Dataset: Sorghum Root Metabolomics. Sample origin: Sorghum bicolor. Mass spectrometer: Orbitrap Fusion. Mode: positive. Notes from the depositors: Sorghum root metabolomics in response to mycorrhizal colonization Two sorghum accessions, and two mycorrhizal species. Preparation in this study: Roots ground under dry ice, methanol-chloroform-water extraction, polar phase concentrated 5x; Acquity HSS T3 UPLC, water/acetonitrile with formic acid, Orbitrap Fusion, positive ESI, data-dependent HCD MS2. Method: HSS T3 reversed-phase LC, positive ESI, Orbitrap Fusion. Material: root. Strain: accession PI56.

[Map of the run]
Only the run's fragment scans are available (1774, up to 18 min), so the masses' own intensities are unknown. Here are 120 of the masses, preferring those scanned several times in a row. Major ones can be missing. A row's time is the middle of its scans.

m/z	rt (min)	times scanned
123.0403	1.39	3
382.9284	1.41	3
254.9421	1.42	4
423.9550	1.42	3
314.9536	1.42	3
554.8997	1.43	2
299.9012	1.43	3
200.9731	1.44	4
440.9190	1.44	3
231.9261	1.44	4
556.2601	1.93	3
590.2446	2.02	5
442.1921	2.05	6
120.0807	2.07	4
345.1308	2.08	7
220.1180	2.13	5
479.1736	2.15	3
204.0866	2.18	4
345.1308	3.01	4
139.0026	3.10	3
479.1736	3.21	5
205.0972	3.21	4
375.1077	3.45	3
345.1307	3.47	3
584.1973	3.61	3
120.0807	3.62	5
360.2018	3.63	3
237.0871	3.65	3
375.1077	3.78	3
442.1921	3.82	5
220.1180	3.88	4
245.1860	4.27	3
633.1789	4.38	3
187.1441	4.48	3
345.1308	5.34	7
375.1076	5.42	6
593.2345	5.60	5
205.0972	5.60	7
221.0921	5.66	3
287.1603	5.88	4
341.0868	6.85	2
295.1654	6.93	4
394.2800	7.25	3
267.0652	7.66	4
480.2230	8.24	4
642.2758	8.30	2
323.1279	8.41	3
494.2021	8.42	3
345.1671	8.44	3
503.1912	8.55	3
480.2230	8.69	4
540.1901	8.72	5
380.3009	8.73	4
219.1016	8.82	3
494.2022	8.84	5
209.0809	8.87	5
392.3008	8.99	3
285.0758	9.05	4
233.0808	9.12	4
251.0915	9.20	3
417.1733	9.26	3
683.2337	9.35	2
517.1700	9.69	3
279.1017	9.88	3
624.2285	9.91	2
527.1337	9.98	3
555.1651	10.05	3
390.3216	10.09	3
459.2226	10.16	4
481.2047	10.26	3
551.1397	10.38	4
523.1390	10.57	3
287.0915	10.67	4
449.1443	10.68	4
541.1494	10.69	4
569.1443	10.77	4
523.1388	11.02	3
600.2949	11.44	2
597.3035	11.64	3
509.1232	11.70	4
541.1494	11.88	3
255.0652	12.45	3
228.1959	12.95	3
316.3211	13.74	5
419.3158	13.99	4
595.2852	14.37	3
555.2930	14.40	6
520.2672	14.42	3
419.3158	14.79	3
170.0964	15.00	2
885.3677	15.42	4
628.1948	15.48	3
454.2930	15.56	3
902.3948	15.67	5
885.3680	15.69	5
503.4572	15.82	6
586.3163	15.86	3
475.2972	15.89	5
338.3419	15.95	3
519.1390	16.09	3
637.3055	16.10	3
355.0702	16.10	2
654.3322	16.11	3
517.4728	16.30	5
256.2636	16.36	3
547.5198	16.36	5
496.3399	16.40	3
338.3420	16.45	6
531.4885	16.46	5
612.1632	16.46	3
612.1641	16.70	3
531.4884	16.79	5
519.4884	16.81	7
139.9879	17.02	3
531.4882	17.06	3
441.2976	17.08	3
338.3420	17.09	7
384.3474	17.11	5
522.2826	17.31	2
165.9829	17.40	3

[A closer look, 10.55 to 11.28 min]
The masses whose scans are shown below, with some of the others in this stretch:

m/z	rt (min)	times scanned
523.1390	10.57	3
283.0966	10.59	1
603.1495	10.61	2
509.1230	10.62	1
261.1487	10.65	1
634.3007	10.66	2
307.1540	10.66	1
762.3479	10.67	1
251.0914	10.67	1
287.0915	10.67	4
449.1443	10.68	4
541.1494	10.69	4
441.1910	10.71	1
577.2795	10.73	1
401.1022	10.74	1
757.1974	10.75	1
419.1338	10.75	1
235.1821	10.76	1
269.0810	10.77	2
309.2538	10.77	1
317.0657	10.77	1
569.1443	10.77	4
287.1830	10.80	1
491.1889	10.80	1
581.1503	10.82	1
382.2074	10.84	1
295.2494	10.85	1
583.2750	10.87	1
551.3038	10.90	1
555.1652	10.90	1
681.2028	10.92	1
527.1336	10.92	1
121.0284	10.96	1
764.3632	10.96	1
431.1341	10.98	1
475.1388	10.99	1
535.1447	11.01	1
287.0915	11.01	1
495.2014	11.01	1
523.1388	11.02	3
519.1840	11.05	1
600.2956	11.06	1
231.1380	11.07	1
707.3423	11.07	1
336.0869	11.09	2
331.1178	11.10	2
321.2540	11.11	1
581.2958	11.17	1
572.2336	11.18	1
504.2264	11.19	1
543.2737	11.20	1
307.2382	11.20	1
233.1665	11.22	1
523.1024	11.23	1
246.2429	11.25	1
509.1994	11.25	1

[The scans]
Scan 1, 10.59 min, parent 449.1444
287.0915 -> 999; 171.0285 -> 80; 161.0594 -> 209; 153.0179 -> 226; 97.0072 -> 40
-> [M+H]+ of C22H24O10; probably Isosakuranin, COc1ccc(C2CC(=O)c3c(O)cc(OC4OC(CO)C(O)C(O)C4O)cc3O2)cc1 or a near isomer.
Assigned peaks:
- 287.0915 C16H15O5+ (C6H10O5 lost)
- 171.0285 C7H7O5+
- 161.0594 C10H9O2+
- 153.0179 C7H5O4+
Candidates for C22H24O10 [M+H]+, with the chance of each:
- 10% Isosakuranin, COc1ccc(C2CC(=O)c3c(O)cc(OC4OC(CO)C(O)C(O)C4O)cc3O2)cc1
- 90% other

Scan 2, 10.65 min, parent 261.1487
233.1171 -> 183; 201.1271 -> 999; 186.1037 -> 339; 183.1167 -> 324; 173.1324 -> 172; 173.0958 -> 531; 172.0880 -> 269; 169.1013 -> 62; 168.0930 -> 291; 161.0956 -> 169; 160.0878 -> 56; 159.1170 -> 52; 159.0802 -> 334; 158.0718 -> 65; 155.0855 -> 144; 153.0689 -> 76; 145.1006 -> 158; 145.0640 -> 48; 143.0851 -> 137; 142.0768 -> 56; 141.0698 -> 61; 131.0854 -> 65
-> Level 3: related to the [M+H-H2O]+ ion of 3-(2,2-dimethyl(2H-3,4,5,6-tetrahydropyran-4-yl))-3-(4-methylphenyl)propanoic acid, Cc1ccc(C(CC(=O)O)C2CCOC(C)(C)C2)cc1, with +O -CH2 (+1.9793 Da). 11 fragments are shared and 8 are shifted. That gives C16H21O3+. The link is tentative.
Assigned peaks:
- 201.1271 C14H17O+ (C2H4O2 lost)
- 186.1037 C13H14O+•
- 183.1167 C14H15+ (C2H6O3 lost)
- 173.1324 C13H17+ (C3H4O3 lost)
- 173.0958 C12H13O+ (C4H8O2 lost)
- 172.0880 C12H12O+•
- 169.1013 C13H13+ (C3H8O3 lost)
- 161.0956 C11H13O+ (C5H8O2 lost)
- 159.1170 C12H15+ (C4H6O3 lost)
- 159.0802 C11H11O+ (C5H10O2 lost)
- 155.0855 C12H11+ (C4H10O3 lost)
- 145.1006 C11H13+ (C5H8O3 lost)
- 145.0640 C10H9O+ (C6H12O2 lost)
- 143.0851 C11H11+ (C5H10O3 lost)
- 141.0698 C11H9+ (C5H12O3 lost)
- 131.0854 C10H11+ (C6H10O3 lost)

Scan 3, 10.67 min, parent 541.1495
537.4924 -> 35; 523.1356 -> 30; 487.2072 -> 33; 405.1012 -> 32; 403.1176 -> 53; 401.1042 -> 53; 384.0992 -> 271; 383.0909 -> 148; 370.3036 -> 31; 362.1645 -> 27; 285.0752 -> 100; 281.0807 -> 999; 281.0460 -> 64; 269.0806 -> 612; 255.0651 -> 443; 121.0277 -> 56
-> Tentative composition C31H25O9+. This scan alone may not settle the call.
Assigned peaks:
- 403.1176 C24H19O6+ (C7H6O3 lost)
- 384.0992 C24H16O5+•
- 383.0909 C24H15O5+ (C7H10O4 lost)
- 285.0752 C16H13O5+
- 281.0807 C17H13O4+
- 269.0806 C16H13O4+
- 255.0651 C15H11O4+
- 121.0277 C7H5O2+

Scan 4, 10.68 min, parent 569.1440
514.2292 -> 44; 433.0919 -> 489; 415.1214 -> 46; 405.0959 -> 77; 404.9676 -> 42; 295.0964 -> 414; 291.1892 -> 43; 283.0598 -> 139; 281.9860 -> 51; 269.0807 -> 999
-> Tentative composition C32H25O10+.
Assigned peaks:
- 405.0959 C23H17O7+ (C9H8O3 lost)
- 295.0964 C18H15O4+
- 283.0598 C16H11O5+
- 269.0807 C16H13O4+

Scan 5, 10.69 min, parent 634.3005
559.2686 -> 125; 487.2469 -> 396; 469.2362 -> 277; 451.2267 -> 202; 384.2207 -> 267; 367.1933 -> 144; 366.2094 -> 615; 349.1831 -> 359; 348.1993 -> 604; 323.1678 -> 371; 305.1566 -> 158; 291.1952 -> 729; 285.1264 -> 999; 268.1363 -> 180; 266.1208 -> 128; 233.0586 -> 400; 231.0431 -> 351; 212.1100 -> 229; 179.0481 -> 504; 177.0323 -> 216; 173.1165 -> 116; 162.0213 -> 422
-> Tentative composition C28H48N3O11S+.
Assigned peaks:
- 487.2469 C23H39N2O7S+ (C5H9NO4 lost)
- 469.2362 C23H37N2O6S+ (C5H11NO5 lost)
- 451.2267 C19H35N2O10+ (C9H13NOS lost)
- 384.2207 C16H34NO9+
- 367.1933 C20H31O4S+
- 366.2094 C20H32NO3S+
- 305.1566 C18H25O2S+
- 291.1952 C18H27O3+
- 268.1363 C14H22NO2S+
- 266.1208 C14H20NO2S+
- 212.1100 C11H18NOS+
- 173.1165 C9H17O3+
- 162.0213 C5H8NO3S+

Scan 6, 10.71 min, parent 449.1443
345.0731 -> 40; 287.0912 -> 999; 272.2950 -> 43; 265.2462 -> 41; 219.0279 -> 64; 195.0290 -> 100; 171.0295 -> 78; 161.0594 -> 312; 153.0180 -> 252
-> [M+H]+ of C22H24O10; probably Isosakuranin, COc1ccc(C2CC(=O)c3c(O)cc(OC4OC(CO)C(O)C(O)C4O)cc3O2)cc1 or a near isomer.
Assigned peaks:
- 287.0912 C16H15O5+ (C6H10O5 lost)
- 219.0279 C11H7O5+
- 195.0290 C9H7O5+
- 161.0594 C10H9O2+
- 153.0180 C7H5O4+
Candidates for C22H24O10 [M+H]+, with the chance of each:
- 10% Isosakuranin, COc1ccc(C2CC(=O)c3c(O)cc(OC4OC(CO)C(O)C(O)C4O)cc3O2)cc1
- 90% other

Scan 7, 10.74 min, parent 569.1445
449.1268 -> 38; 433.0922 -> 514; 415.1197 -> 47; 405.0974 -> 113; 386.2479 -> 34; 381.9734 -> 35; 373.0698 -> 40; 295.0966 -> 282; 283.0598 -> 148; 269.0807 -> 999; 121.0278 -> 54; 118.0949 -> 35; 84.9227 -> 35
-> Tentative composition C32H25O10+.
Assigned peaks:
- 373.0698 C22H13O6+ (C10H12O4 lost)
- 295.0966 C18H15O4+
- 283.0598 C16H11O5+
- 269.0807 C16H13O4+
- 121.0278 C7H5O2+

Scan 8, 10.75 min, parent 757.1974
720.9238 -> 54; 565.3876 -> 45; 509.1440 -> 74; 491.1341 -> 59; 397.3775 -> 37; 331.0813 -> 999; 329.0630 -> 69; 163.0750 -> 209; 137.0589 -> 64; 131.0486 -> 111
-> Tentative composition C36H37O18+.

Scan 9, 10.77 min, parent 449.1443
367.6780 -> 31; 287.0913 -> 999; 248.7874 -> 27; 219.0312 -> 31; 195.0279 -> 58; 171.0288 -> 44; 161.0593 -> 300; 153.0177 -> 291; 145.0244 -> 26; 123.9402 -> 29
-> [M+H]+ of C22H24O10; probably Isosakuranin, COc1ccc(C2CC(=O)c3c(O)cc(OC4OC(CO)C(O)C(O)C4O)cc3O2)cc1 or a near isomer.
Assigned peaks:
- 287.0913 C16H15O5+ (C6H10O5 lost)
- 195.0279 C9H7O5+
- 171.0288 C7H7O5+
- 161.0593 C10H9O2+
- 153.0177 C7H5O4+
Candidates for C22H24O10 [M+H]+, with the chance of each:
- 10% Isosakuranin, COc1ccc(C2CC(=O)c3c(O)cc(OC4OC(CO)C(O)C(O)C4O)cc3O2)cc1
- 90% other

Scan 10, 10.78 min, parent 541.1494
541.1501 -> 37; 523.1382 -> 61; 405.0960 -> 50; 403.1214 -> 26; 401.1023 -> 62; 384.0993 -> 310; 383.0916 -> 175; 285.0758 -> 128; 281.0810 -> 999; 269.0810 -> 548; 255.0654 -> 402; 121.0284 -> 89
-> Tentative composition C31H25O9+. This scan alone may not settle the call.
Assigned peaks:
- 541.1501 precursor
- 523.1382 C31H23O8+ (H2O lost)
- 405.0960 C23H17O7+ (C8H8O2 lost)
- 285.0758 C16H13O5+
- 281.0810 C17H13O4+
- 269.0810 C16H13O4+
- 255.0654 C15H11O4+
- 121.0284 C7H5O2+

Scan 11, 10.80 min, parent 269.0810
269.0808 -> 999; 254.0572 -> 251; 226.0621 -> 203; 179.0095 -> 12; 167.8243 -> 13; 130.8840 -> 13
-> Ion C16H13O4+, likely [M+H]+ of C16H12O4; structure open.
Assigned peaks:
- 269.0808 precursor
- 254.0572 C15H10O4+•
- 226.0621 C14H10O3+•
Candidates for C16H12O4 [M+H]+, with the chance of each:
- 8% Trigraecum, COc1cc2c(=O)cc(-c3ccccc3)oc2cc1O
- 5% 4'-Hydroxy-3'-Methoxyflavone, COc1cc(-c2cc(=O)c3ccccc3o2)ccc1O
- 4% Tectochrysin, COc1cc(O)c2c(=O)cc(-c3ccccc3)oc2c1
- 83% other

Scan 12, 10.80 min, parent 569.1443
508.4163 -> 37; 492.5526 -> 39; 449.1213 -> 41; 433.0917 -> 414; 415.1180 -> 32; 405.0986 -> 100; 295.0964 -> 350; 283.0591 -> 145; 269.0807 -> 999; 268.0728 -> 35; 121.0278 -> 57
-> Tentative composition C32H25O10+.
Assigned peaks:
- 449.1213 C25H21O8+ (C7H4O2 lost)
- 433.0917 C24H17O8+ (C8H8O2 lost)
- 295.0964 C18H15O4+
- 283.0591 C16H11O5+
- 269.0807 C16H13O4+
- 121.0278 C7H5O2+

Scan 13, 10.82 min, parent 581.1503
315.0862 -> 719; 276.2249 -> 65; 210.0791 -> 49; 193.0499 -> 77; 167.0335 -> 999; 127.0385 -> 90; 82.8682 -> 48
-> The ion is C26H29O15+.
Assigned peaks:
- 315.0862 C17H15O6+
- 193.0499 C10H9O4+
- 167.0335 C8H7O4+
- 127.0385 C6H7O3+

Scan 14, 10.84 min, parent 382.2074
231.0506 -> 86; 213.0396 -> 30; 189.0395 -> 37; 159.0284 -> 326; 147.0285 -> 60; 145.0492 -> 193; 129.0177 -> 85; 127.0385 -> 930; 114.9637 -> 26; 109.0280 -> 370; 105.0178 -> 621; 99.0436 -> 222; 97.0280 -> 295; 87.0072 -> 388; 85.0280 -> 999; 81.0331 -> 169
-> Ion C16H32NO9+, likely [M+NH4]+ of C16H28O9; structure open. Class: Fatty Acyls.
Assigned peaks:
- 159.0284 C6H7O5+
- 147.0285 C5H7O5+
- 145.0492 C6H9O4+
- 129.0177 C5H5O4+
- 127.0385 C6H7O3+
- 109.0280 C6H5O2+
- 105.0178 C3H5O4+
- 99.0436 C5H7O2+
- 97.0280 C5H5O2+
- 87.0072 C3H3O3+
- 85.0280 C4H5O2+
- 81.0331 C5H5O+

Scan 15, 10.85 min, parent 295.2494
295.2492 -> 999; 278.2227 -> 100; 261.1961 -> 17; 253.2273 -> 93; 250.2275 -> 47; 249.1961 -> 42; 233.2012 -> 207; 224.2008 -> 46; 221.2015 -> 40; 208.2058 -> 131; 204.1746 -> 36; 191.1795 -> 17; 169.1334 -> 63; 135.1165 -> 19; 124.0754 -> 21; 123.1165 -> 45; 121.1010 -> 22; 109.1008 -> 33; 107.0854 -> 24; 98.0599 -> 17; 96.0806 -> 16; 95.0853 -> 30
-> Best formula C16H30N4O as [M+H]+; not identified further.
Assigned peaks:
- 295.2492 precursor
- 278.2227 C16H28N3O+ (NH3 lost)
- 253.2273 C15H29N2O+ (CH2N2 lost)
- 250.2275 C15H28N3+ (CH3NO lost)
- 249.1961 C15H25N2O+ (CH6N2 lost)
- 233.2012 C15H25N2+ (CH6N2O lost)
- 224.2008 C14H26NO+ (C2H5N3 lost)
- 221.2015 C14H25N2+ (C2H6N2O lost)
- 208.2058 C14H26N+ (C2H5N3O lost)
- 204.1746 C14H22N+ (C2H9N3O lost)
- 191.1795 C14H23+ (C2H8N4O lost)
- 169.1334 C9H17N2O+ (C7H14N2 lost)
- 135.1165 C10H15+ (C6H16N4O lost)
- 124.0754 C7H10NO+ (C9H21N3 lost)
- 123.1165 C9H15+ (C7H16N4O lost)
- 121.1010 C9H13+ (C7H18N4O lost)
- 109.1008 C8H13+ (C8H18N4O lost)
- 107.0854 C8H11+ (C8H20N4O lost)
- 98.0599 C5H8NO+ (C11H23N3 lost)
- 96.0806 C6H10N+ (C10H21N3O lost)
- 95.0853 C7H11+

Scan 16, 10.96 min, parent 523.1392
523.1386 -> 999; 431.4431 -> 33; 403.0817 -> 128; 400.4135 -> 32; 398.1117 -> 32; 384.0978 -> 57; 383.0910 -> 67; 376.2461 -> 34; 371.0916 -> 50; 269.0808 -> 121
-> Tentative composition C31H23O8+. This ion alone may not settle the call.

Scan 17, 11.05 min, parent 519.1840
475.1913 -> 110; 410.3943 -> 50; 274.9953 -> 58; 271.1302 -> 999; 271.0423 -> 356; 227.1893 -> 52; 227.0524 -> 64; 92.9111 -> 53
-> Ion C24H32NaO11+, likely [M+Na]+ of C24H32O11; structure open.
Assigned peaks:
- 475.1913 C23H32NaO9+ (CO2 lost)
- 271.1302 C15H20NaO3+
- 271.0423 C9H12NaO8+
- 227.0524 C8H12NaO6+

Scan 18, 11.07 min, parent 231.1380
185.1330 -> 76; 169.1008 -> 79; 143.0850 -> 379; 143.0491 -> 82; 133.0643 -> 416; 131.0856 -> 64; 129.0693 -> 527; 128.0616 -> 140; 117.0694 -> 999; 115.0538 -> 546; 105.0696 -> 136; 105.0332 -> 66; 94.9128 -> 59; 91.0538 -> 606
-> The ion is C15H19O2+.
Assigned peaks:
- 169.1008 C13H13+ (C2H6O2 lost)
- 143.0850 C11H11+ (C4H8O2 lost)
- 143.0491 C10H7O+ (C5H12O lost)
- 133.0643 C9H9O+ (C6H10O lost)
- 131.0856 C10H11+ (C5H8O2 lost)
- 129.0693 C10H9+ (C5H10O2 lost)
- 128.0616 C10H8+•
- 117.0694 C9H9+ (C6H10O2 lost)
- 115.0538 C9H7+ (C6H12O2 lost)
- 105.0696 C8H9+ (C7H10O2 lost)
- 105.0332 C7H5O+ (C8H14O lost)
- 91.0538 C7H7+ (C8H12O2 lost)

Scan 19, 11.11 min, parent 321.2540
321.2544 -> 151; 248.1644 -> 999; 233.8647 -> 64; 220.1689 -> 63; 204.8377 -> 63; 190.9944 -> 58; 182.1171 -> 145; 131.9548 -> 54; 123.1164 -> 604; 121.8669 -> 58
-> Ion C19H33N2O2+, likely [M+H]+ of C19H32N2O2; structure open.
Assigned peaks:
- 321.2544 precursor
- 248.1644 C15H22NO2+ (C4H11N lost)
- 220.1689 C14H22NO+ (C5H11NO lost)
- 182.1171 C10H16NO2+ (C9H17N lost)
- 123.1164 C9H15+ (C10H18N2O2 lost)

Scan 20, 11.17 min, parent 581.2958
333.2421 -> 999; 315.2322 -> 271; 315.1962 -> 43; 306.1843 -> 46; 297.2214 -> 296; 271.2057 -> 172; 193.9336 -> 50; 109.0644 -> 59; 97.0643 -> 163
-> Ion C30H45O11+, likely [M+H]+ of C30H44O11; structure open.
Assigned peaks:
- 333.2421 C21H33O3+
- 297.2214 C21H29O+
- 271.2057 C19H27O+
- 109.0644 C7H9O+
- 97.0643 C6H9O+
Candidates for C30H44O11 [M+H]+, with the chance of each:
- 14% CC(OC1OC(COC(=O)CC(=O)O)C(O)C(O)C1O)C1(O)CCC2C3CCC4=CC(=O)CCC4(C)C3CCC21C (in silico)
- 86% other

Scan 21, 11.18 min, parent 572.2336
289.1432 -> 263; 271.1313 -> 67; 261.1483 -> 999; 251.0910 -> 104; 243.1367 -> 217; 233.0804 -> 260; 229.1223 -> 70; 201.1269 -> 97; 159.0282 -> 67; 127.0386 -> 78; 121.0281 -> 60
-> Ion C26H38NO13+, likely [M+NH4]+ of C26H34O13; structure open.
Assigned peaks:
- 289.1432 C17H21O4+
- 271.1313 C17H19O3+
- 261.1483 C16H21O3+
- 251.0910 C13H15O5+
- 243.1367 C16H19O2+
- 233.0804 C13H13O4+
- 229.1223 C15H17O2+
- 201.1269 C14H17O+
- 159.0282 C6H7O5+
- 127.0386 C6H7O3+
- 121.0281 C7H5O2+

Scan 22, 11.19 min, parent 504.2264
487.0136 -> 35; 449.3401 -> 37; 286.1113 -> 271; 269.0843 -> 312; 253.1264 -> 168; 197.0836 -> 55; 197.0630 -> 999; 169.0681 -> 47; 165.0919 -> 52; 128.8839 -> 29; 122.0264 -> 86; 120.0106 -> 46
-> Tentative composition C23H38NO9S+.
Assigned peaks:
- 269.0843 C13H17O4S+
- 197.0836 C7H17O4S+
- 197.0630 C10H13O2S+
- 169.0681 C9H13OS+
- 122.0264 C3H8NO2S+
- 120.0106 C3H6NO2S+

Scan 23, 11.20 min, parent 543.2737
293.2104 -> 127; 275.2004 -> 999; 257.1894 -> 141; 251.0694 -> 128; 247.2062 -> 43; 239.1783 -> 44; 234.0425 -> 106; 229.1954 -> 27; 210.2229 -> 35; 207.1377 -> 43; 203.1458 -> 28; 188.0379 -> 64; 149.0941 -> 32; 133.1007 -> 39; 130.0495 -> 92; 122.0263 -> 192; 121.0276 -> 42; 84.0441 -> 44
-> Tentative composition C26H43N2O8S+.
Assigned peaks:
- 293.2104 C18H29O3+
- 275.2004 C18H27O2+
- 257.1894 C18H25O+
- 239.1783 C18H23+
- 234.0425 C8H12NO5S+
- 207.1377 C13H19O2+
- 188.0379 C7H10NO3S+
- 130.0495 C5H8NO3+
- 122.0263 C3H8NO2S+
- 121.0276 C7H5O2+
- 84.0441 C4H6NO+

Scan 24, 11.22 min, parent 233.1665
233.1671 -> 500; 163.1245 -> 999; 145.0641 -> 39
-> Tentative composition C12H26O2P+.

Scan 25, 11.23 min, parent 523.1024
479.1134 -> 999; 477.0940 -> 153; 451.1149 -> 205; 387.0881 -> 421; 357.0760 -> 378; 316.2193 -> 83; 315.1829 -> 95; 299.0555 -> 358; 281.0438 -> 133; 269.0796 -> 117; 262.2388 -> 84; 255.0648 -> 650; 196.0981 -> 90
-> Tentative composition C30H19O9+.

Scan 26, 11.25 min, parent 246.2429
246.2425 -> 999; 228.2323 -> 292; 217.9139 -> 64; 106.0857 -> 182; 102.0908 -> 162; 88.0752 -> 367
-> The ion is C14H32NO2+.
Assigned peaks:
- 246.2425 precursor
- 228.2323 C14H30NO+ (H2O lost)

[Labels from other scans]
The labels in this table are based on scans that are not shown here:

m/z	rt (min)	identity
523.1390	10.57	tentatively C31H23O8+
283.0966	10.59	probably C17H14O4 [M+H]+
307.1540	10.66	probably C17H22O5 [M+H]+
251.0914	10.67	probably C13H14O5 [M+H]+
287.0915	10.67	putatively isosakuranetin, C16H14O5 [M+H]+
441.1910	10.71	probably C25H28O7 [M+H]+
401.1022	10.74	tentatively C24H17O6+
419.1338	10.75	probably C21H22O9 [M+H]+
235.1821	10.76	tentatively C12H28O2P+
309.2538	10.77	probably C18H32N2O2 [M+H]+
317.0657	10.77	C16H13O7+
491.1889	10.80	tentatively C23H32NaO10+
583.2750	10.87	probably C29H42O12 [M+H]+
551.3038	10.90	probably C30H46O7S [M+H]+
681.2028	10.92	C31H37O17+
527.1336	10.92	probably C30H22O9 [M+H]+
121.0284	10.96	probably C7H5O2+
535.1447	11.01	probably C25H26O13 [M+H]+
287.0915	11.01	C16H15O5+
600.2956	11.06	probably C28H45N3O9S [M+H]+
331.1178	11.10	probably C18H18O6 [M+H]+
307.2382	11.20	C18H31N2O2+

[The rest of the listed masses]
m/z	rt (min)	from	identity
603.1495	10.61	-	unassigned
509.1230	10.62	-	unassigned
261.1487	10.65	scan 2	C16H21O3+
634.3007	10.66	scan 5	tentatively C28H48N3O11S+
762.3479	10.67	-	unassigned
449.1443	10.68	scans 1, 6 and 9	likely Isosakuranin or an isomer, C22H24O10 [M+H]+
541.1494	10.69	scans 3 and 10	tentatively C31H25O9+
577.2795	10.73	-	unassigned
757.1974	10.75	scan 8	tentatively C36H37O18+
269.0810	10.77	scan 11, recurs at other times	probably C16H12O4 [M+H]+ (perhaps background, or a peak's tail)
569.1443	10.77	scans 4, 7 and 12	tentatively C32H25O10+
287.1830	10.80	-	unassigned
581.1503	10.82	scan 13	C26H29O15+
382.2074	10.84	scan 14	probably C16H28O9 [M+NH4]+
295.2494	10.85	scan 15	probably C16H30N4O [M+H]+
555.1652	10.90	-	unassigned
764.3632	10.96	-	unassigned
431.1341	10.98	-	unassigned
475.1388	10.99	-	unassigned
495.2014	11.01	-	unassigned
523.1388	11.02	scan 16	tentatively C31H23O8+
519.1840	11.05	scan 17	probably C24H32O11 [M+Na]+
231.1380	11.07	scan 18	C15H19O2+
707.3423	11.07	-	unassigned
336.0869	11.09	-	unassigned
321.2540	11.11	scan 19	probably C19H32N2O2 [M+H]+
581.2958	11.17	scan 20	probably C30H44O11 [M+H]+
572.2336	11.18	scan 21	probably C26H34O13 [M+NH4]+
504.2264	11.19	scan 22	tentatively C23H38NO9S+
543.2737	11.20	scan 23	tentatively C26H43N2O8S+
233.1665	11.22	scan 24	tentatively C12H26O2P+
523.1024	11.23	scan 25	tentatively C30H19O9+
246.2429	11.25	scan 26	C14H32NO2+
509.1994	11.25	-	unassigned